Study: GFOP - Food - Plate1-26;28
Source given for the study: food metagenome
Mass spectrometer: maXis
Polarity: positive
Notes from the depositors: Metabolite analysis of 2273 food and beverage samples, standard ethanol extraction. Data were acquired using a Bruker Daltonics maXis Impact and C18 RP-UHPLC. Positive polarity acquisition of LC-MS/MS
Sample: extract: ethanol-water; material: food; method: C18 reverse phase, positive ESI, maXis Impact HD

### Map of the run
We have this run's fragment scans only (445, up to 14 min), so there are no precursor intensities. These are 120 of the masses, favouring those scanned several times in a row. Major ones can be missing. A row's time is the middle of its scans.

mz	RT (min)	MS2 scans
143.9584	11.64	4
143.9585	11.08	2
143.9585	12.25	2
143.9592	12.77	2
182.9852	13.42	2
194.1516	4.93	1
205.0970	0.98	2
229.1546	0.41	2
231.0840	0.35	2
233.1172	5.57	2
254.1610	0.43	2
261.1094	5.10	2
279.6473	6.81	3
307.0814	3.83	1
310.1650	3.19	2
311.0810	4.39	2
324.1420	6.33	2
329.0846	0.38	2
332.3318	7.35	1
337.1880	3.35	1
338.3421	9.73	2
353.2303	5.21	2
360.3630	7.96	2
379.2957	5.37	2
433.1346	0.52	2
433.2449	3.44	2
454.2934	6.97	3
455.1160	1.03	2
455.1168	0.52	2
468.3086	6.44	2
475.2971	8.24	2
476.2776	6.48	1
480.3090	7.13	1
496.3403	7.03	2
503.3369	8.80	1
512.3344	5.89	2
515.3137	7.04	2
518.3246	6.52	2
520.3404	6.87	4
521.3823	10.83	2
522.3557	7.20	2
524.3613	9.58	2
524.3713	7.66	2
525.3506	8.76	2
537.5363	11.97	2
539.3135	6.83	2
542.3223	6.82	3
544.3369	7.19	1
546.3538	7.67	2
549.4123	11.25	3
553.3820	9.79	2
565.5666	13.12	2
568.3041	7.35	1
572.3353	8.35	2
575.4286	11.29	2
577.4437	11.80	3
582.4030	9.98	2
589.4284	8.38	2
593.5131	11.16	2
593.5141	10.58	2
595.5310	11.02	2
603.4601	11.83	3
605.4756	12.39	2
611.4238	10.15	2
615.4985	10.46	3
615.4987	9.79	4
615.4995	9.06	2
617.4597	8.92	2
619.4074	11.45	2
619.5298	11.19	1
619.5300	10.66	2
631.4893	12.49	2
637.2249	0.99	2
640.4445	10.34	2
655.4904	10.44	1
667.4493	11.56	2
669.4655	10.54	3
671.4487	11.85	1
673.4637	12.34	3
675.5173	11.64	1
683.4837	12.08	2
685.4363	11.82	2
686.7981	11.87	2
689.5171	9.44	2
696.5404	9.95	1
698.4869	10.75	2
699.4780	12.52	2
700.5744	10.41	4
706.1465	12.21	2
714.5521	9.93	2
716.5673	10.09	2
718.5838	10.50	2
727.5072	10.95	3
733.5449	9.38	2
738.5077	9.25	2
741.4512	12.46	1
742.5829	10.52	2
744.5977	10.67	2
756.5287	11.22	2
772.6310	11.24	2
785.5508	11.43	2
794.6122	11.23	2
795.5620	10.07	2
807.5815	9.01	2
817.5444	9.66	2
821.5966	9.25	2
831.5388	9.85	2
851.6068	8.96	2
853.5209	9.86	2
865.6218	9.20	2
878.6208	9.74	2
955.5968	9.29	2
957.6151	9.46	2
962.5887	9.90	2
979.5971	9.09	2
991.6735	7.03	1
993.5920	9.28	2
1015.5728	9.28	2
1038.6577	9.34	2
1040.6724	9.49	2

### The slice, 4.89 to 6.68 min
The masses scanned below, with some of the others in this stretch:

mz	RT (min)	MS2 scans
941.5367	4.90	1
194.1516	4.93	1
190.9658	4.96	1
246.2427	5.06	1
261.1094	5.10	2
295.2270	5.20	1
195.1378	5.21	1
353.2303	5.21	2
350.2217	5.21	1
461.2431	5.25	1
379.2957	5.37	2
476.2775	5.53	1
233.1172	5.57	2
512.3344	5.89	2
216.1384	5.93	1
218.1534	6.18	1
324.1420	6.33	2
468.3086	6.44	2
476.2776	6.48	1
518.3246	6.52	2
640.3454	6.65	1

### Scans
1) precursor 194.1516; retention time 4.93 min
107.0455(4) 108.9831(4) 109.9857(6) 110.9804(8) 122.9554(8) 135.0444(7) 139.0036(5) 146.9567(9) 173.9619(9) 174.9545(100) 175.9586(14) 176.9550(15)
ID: Composition C10H21NNaO+; not identified further. Another ion of the same compound would help confirm this. Much of the strong signal is not assigned to this ion.

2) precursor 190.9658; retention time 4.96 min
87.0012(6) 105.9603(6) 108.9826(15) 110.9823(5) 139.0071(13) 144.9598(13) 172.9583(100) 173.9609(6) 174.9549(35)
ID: Tentative composition C7H5Cl2O2+. This spectrum alone may not be enough to confirm it.

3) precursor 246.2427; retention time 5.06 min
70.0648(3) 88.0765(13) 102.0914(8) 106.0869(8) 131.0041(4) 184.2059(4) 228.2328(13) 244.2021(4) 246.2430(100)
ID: Composition C14H32NO2+; not identified further.
Peak formulas, by exact mass:
184.2059 C12H26N+ loss of C2H6O2
228.2328 C14H30NO+ loss of H2O
246.2430 precursor

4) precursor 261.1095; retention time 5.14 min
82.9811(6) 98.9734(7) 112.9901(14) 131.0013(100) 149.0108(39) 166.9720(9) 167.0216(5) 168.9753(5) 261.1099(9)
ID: Reads as calcium adduct ion (CaC7H22N2O4Na+).

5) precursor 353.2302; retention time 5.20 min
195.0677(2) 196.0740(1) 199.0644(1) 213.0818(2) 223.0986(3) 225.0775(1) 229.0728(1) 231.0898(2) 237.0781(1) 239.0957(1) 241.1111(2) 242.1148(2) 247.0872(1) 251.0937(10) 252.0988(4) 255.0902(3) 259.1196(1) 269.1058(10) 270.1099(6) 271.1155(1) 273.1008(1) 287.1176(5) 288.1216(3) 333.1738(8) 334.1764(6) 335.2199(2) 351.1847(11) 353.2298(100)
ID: Tentative composition C18H34NaO5+.

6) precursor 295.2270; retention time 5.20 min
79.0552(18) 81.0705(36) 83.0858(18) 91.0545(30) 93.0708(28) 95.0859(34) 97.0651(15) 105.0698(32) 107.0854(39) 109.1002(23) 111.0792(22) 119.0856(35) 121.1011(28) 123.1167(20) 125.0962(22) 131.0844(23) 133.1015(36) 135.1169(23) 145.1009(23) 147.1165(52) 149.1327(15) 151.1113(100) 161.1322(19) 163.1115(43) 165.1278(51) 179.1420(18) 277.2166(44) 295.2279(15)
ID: A weak lead: FA 18:3;O, C18H30O3, [M+H]+.
Peak formulas, by exact mass:
79.0552 C6H7+
81.0705 C6H9+
83.0858 C6H11+
91.0545 C7H7+
93.0708 C7H9+
95.0859 C7H11+
97.0651 C6H9O+
105.0698 C8H9+
107.0854 C8H11+
109.1002 C8H13+
119.0856 C9H11+
121.1011 C9H13+
123.1167 C9H15+
125.0962 C8H13O+
133.1015 C10H13+
135.1169 C10H15+
145.1009 C11H13+
147.1165 C11H15+
149.1327 C11H17+
151.1113 C10H15O+
161.1322 C12H17+
163.1115 C11H15O+
165.1278 C11H17O+
277.2166 C18H29O2+ loss of H2O
295.2279 precursor

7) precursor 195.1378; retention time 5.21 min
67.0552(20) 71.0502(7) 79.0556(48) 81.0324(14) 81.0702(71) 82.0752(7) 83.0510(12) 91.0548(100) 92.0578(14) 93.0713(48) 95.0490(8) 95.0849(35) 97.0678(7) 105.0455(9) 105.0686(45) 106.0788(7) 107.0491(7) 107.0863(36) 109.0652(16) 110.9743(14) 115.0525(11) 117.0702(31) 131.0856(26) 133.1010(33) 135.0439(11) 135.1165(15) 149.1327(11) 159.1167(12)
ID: Composition C12H19O2+; not identified further.
Peak formulas, by exact mass:
67.0552 C5H7+
71.0502 C4H7O+
81.0702 C6H9+
91.0548 C7H7+
95.0490 C6H7O+
95.0849 C7H11+
107.0491 C7H7O+ loss of C5H12O
107.0863 C8H11+ loss of C4H8O2
109.0652 C7H9O+ loss of C5H10O
117.0702 C9H9+
131.0856 C10H11+
133.1010 C10H13+ loss of C2H6O2
135.1165 C10H15+ loss of C2H4O2
149.1327 C11H17+ loss of CH2O2
159.1167 C12H15+ loss of 2 H2O

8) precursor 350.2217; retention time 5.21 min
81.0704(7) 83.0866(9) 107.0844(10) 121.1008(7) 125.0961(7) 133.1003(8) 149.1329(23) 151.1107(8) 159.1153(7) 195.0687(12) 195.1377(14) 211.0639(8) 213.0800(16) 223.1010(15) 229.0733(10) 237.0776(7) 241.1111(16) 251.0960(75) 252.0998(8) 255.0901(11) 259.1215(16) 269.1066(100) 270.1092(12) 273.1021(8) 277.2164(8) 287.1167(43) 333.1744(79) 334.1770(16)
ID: Small ions: 149.1329 C11H17+, 125.0961 C8H13O+, 121.1008 C9H13+, 81.0704 C6H9+.

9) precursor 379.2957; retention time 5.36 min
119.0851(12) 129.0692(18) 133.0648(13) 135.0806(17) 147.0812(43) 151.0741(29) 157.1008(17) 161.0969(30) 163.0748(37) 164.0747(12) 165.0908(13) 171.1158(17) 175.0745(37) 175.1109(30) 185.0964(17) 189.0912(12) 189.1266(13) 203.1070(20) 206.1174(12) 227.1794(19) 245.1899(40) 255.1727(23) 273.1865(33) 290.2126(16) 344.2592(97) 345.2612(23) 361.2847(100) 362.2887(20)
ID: C22H39N2O3+; most likely C22H38N2O3 as [M+H]+. No structure assigned.
Peak formulas, by exact mass:
119.0851 C9H11+
129.0692 C10H9+
133.0648 C9H9O+
135.0806 C9H11O+
147.0812 C10H11O+
157.1008 C12H13+
161.0969 C11H13O+
163.0748 C10H11O2+
165.0908 C10H13O2+
175.0745 C11H11O2+
175.1109 C12H15O+
185.0964 C13H13O+
189.0912 C12H13O2+
189.1266 C13H17O+
203.1070 C13H15O2+
206.1174 C12H16NO2+
245.1899 C17H25O+
290.2126 C18H28NO2+ loss of C4H11NO
344.2592 C22H34NO2+ loss of H2O + NH3
361.2847 C22H37N2O2+ loss of H2O

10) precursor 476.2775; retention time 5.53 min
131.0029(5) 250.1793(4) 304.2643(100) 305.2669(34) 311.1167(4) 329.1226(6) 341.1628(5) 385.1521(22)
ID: C23H43NO7P+; most likely C23H42NO7P as [M+H]+. No structure assigned.
Peak formulas, by exact mass:
250.1793 C15H24NO2+
304.2643 C20H34NO+
Chance of each structure for C23H42NO7P [M+H]+:
GP-NAE 18:3, CCCCCC=CCC=CCC=CCCCCC(=O)NCCOP(=O)(O)OCC(O)CO 74%
none of these 26%

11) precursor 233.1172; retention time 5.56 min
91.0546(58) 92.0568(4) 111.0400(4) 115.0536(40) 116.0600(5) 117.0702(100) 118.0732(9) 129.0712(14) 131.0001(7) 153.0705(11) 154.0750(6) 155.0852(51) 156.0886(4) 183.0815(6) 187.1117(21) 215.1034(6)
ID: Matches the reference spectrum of Dihydrokavain. Formula C14H16O3, ion [M+H]+, structure COC1=CC(=O)OC(CCc2ccccc2)C1.
Peak formulas, by exact mass:
91.0546 C7H7+ benzyl/tropylium
115.0536 C9H7+
117.0702 C9H9+
153.0705 C12H9+
155.0852 C12H11+ loss of C2H6O3
187.1117 C13H15O+ loss of CH2O2

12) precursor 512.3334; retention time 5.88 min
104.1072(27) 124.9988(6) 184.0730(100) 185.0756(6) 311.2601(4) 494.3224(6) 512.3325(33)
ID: A weak lead: LPC 16:0;O, C24H50NO8P, [M+H]+.
Peak formulas, by exact mass:
104.1072 C5H14NO+
184.0730 C5H15NO4P+
512.3325 precursor

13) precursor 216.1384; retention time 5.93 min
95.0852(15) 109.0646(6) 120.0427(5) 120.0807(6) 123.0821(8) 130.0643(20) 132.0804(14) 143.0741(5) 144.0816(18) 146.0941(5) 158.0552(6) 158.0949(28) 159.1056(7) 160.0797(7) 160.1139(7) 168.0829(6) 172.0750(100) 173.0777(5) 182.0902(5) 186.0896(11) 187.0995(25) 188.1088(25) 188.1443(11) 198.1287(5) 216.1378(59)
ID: Tentative composition C14H18NO+. This spectrum alone may not be enough to confirm it.
Peak formulas, by exact mass:
95.0852 C7H11+
109.0646 C7H9O+
120.0807 C8H10N+ loss of C6H8O
130.0643 C9H8N+ loss of C5H10O
132.0804 C9H10N+ loss of C5H8O
144.0816 C10H10N+ loss of C4H8O
172.0750 C11H10NO+ loss of C3H8
187.0995 C12H13NO+•
188.1443 C13H18N+ loss of CO
198.1287 C14H16N+ loss of H2O
216.1378 precursor

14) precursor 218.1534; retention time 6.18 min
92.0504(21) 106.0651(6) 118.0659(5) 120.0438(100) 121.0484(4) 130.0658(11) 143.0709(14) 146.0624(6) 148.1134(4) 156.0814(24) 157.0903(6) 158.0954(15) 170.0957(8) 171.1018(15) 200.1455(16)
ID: Formula candidates: C14H20NO+, score 0.87. Under C14H20NO+: peaks explained: 170.0957 C12H12N+, 156.0814 C11H10N+, 130.0658 C9H8N+, 120.0438 C7H6NO+, 118.0659 C8H8N+, 106.0651 C7H8N+, 92.0504 C6H6N+.

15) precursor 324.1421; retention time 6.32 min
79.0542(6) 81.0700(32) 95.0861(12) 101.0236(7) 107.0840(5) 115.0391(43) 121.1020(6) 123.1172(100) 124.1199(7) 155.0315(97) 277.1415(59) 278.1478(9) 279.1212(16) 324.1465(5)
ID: C14H23NNaO6+; most likely C14H23NO6 as [M+Na]+. No structure assigned. Class: Fatty Acyls.
Peak formulas, by exact mass:
79.0542 C6H7+
81.0700 C6H9+
95.0861 C7H11+
101.0236 C4H5O3+
115.0391 C5H7O3+
121.1020 C9H13+
123.1172 C9H15+
155.0315 C5H8NaO4+
279.1212 C13H20NaO5+ loss of CH3NO

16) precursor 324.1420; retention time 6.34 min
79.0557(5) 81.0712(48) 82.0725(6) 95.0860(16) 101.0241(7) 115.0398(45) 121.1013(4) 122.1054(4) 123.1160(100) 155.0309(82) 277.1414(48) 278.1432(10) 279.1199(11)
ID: C14H23NNaO6+; most likely C14H23NO6 as [M+Na]+. No structure assigned.
Peak formulas, by exact mass:
95.0860 C7H11+
101.0241 C4H5O3+
115.0398 C5H7O3+
121.1013 C9H13+
123.1160 C9H15+
155.0309 C5H8NaO4+
279.1199 C13H20NaO5+ loss of CH3NO

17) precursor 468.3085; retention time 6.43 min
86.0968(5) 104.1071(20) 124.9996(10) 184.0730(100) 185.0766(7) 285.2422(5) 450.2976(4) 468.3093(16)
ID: lysophosphatidylcholine; LPC 14:0; C22H46NO7P; [M+H]+. Branching and the place of the chain on the backbone are not determined.
Peak formulas, by exact mass:
86.0968 C5H12N+
104.1071 C5H14NO+
124.9996 C2H6O4P+
184.0730 C5H15NO4P+
285.2422 C17H33O3+
450.2976 C22H45NO6P+ loss of H2O
468.3093 precursor

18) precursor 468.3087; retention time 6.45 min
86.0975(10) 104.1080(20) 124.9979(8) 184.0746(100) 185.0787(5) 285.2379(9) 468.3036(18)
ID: Fragments are those of a lysophosphatidylcholine. Mass fits LPC 14:0, C22H46NO7P, as [M+H]+. The spectrum gives chain length, not branching or attachment site.
Peak formulas, by exact mass:
104.1080 C5H14NO+
468.3036 precursor

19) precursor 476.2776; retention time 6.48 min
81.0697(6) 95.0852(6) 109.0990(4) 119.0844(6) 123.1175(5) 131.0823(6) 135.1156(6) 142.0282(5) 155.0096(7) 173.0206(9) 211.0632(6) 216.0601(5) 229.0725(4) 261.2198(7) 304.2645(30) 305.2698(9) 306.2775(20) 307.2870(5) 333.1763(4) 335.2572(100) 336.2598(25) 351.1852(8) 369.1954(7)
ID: Lipid: LPE 18:3 (C23H42NO7P, [M+H]+).
Peak formulas, by exact mass:
81.0697 C6H9+
95.0852 C7H11+
123.1175 C9H15+
155.0096 C3H8O5P+
173.0206 C3H10O6P+
304.2645 C20H34NO+
335.2572 C21H35O3+

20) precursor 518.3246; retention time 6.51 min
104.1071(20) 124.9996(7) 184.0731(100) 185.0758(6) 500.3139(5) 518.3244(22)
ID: Level 3: LPC 18:3 | C26H48NO7P | [M+H]+. Double-bond position and branching are not determined.
Peak formulas, by exact mass:
104.1071 C5H14NO+
124.9996 C2H6O4P+
184.0731 C5H15NO4P+
500.3139 C26H47NO6P+ loss of H2O
518.3244 precursor

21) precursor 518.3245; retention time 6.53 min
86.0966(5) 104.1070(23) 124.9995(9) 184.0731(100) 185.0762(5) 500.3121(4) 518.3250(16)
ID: [M+H]+ of LPC 18:3, C26H48NO7P (rule-based lipid annotation).
Peak formulas, by exact mass:
86.0966 C5H12N+
104.1070 C5H14NO+
124.9995 C2H6O4P+
184.0731 C5H15NO4P+
500.3121 C26H47NO6P+ loss of H2O
518.3250 precursor

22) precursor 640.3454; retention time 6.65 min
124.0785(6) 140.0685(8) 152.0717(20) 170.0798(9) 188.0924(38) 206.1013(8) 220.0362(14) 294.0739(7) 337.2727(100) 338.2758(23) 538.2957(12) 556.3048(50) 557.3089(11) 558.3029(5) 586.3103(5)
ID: C29H55NO12P+; most likely C29H54NO12P as [M+H]+. No structure assigned.
Peak formulas, by exact mass:
188.0924 C8H14NO4+
220.0362 C7H11NO5P+
294.0739 C10H17NO7P+
337.2727 C21H37O3+
556.3048 C28H47NO8P+
558.3029 C24H49NO11P+ loss of C5H6O
Chance of each structure for C29H54NO12P [M+H]+:
CCCCCC=CCC=CCCCCCCCC(=O)OCC(O)COP(=O)(O)OCCNCC1(O)OCC(O)C(O)C1O 44%
CCCCCC=CCC=CCCCCCCCC(=O)OC(CO)COP(=O)(O)OCCNCC1(O)OCC(O)C(O)C1O 27%
Hexosyl LPE 18:2, CCCCCC=CCC=CCCCCCCCC(=O)OC(CO)COP(=O)(O)OCCNC1OC(CO)C(O)C(O)C1O 6%
none of these 23%

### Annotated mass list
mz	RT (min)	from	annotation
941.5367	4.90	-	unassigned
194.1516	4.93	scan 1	probably C10H21NNaO+ (the spectrum may be mixed)
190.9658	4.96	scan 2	tentatively C7H5Cl2O2+
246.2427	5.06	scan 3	C14H32NO2+
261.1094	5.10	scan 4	probably a calcium adduct ion
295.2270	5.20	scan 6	tentatively FA 18:3;O, C18H30O3 [M+H]+
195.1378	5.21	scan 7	C12H19O2+
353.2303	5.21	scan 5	tentatively C18H34NaO5+
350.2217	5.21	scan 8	unassigned
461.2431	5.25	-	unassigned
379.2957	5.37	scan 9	probably C22H38N2O3 [M+H]+
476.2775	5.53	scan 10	probably C23H42NO7P [M+H]+
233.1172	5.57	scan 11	putatively Dihydrokavain, C14H16O3 [M+H]+
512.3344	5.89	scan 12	tentatively LPC 16:0;O, C24H50NO8P [M+H]+
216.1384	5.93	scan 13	tentatively C14H18NO+
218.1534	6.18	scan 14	unassigned
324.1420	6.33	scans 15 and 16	probably C14H23NO6 [M+Na]+
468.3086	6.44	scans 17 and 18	LPC 14:0, C22H46NO7P [M+H]+
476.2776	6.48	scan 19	LPE 18:3, C23H42NO7P [M+H]+
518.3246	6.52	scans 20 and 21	LPC 18:3, C26H48NO7P [M+H]+
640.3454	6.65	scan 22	probably C29H54NO12P [M+H]+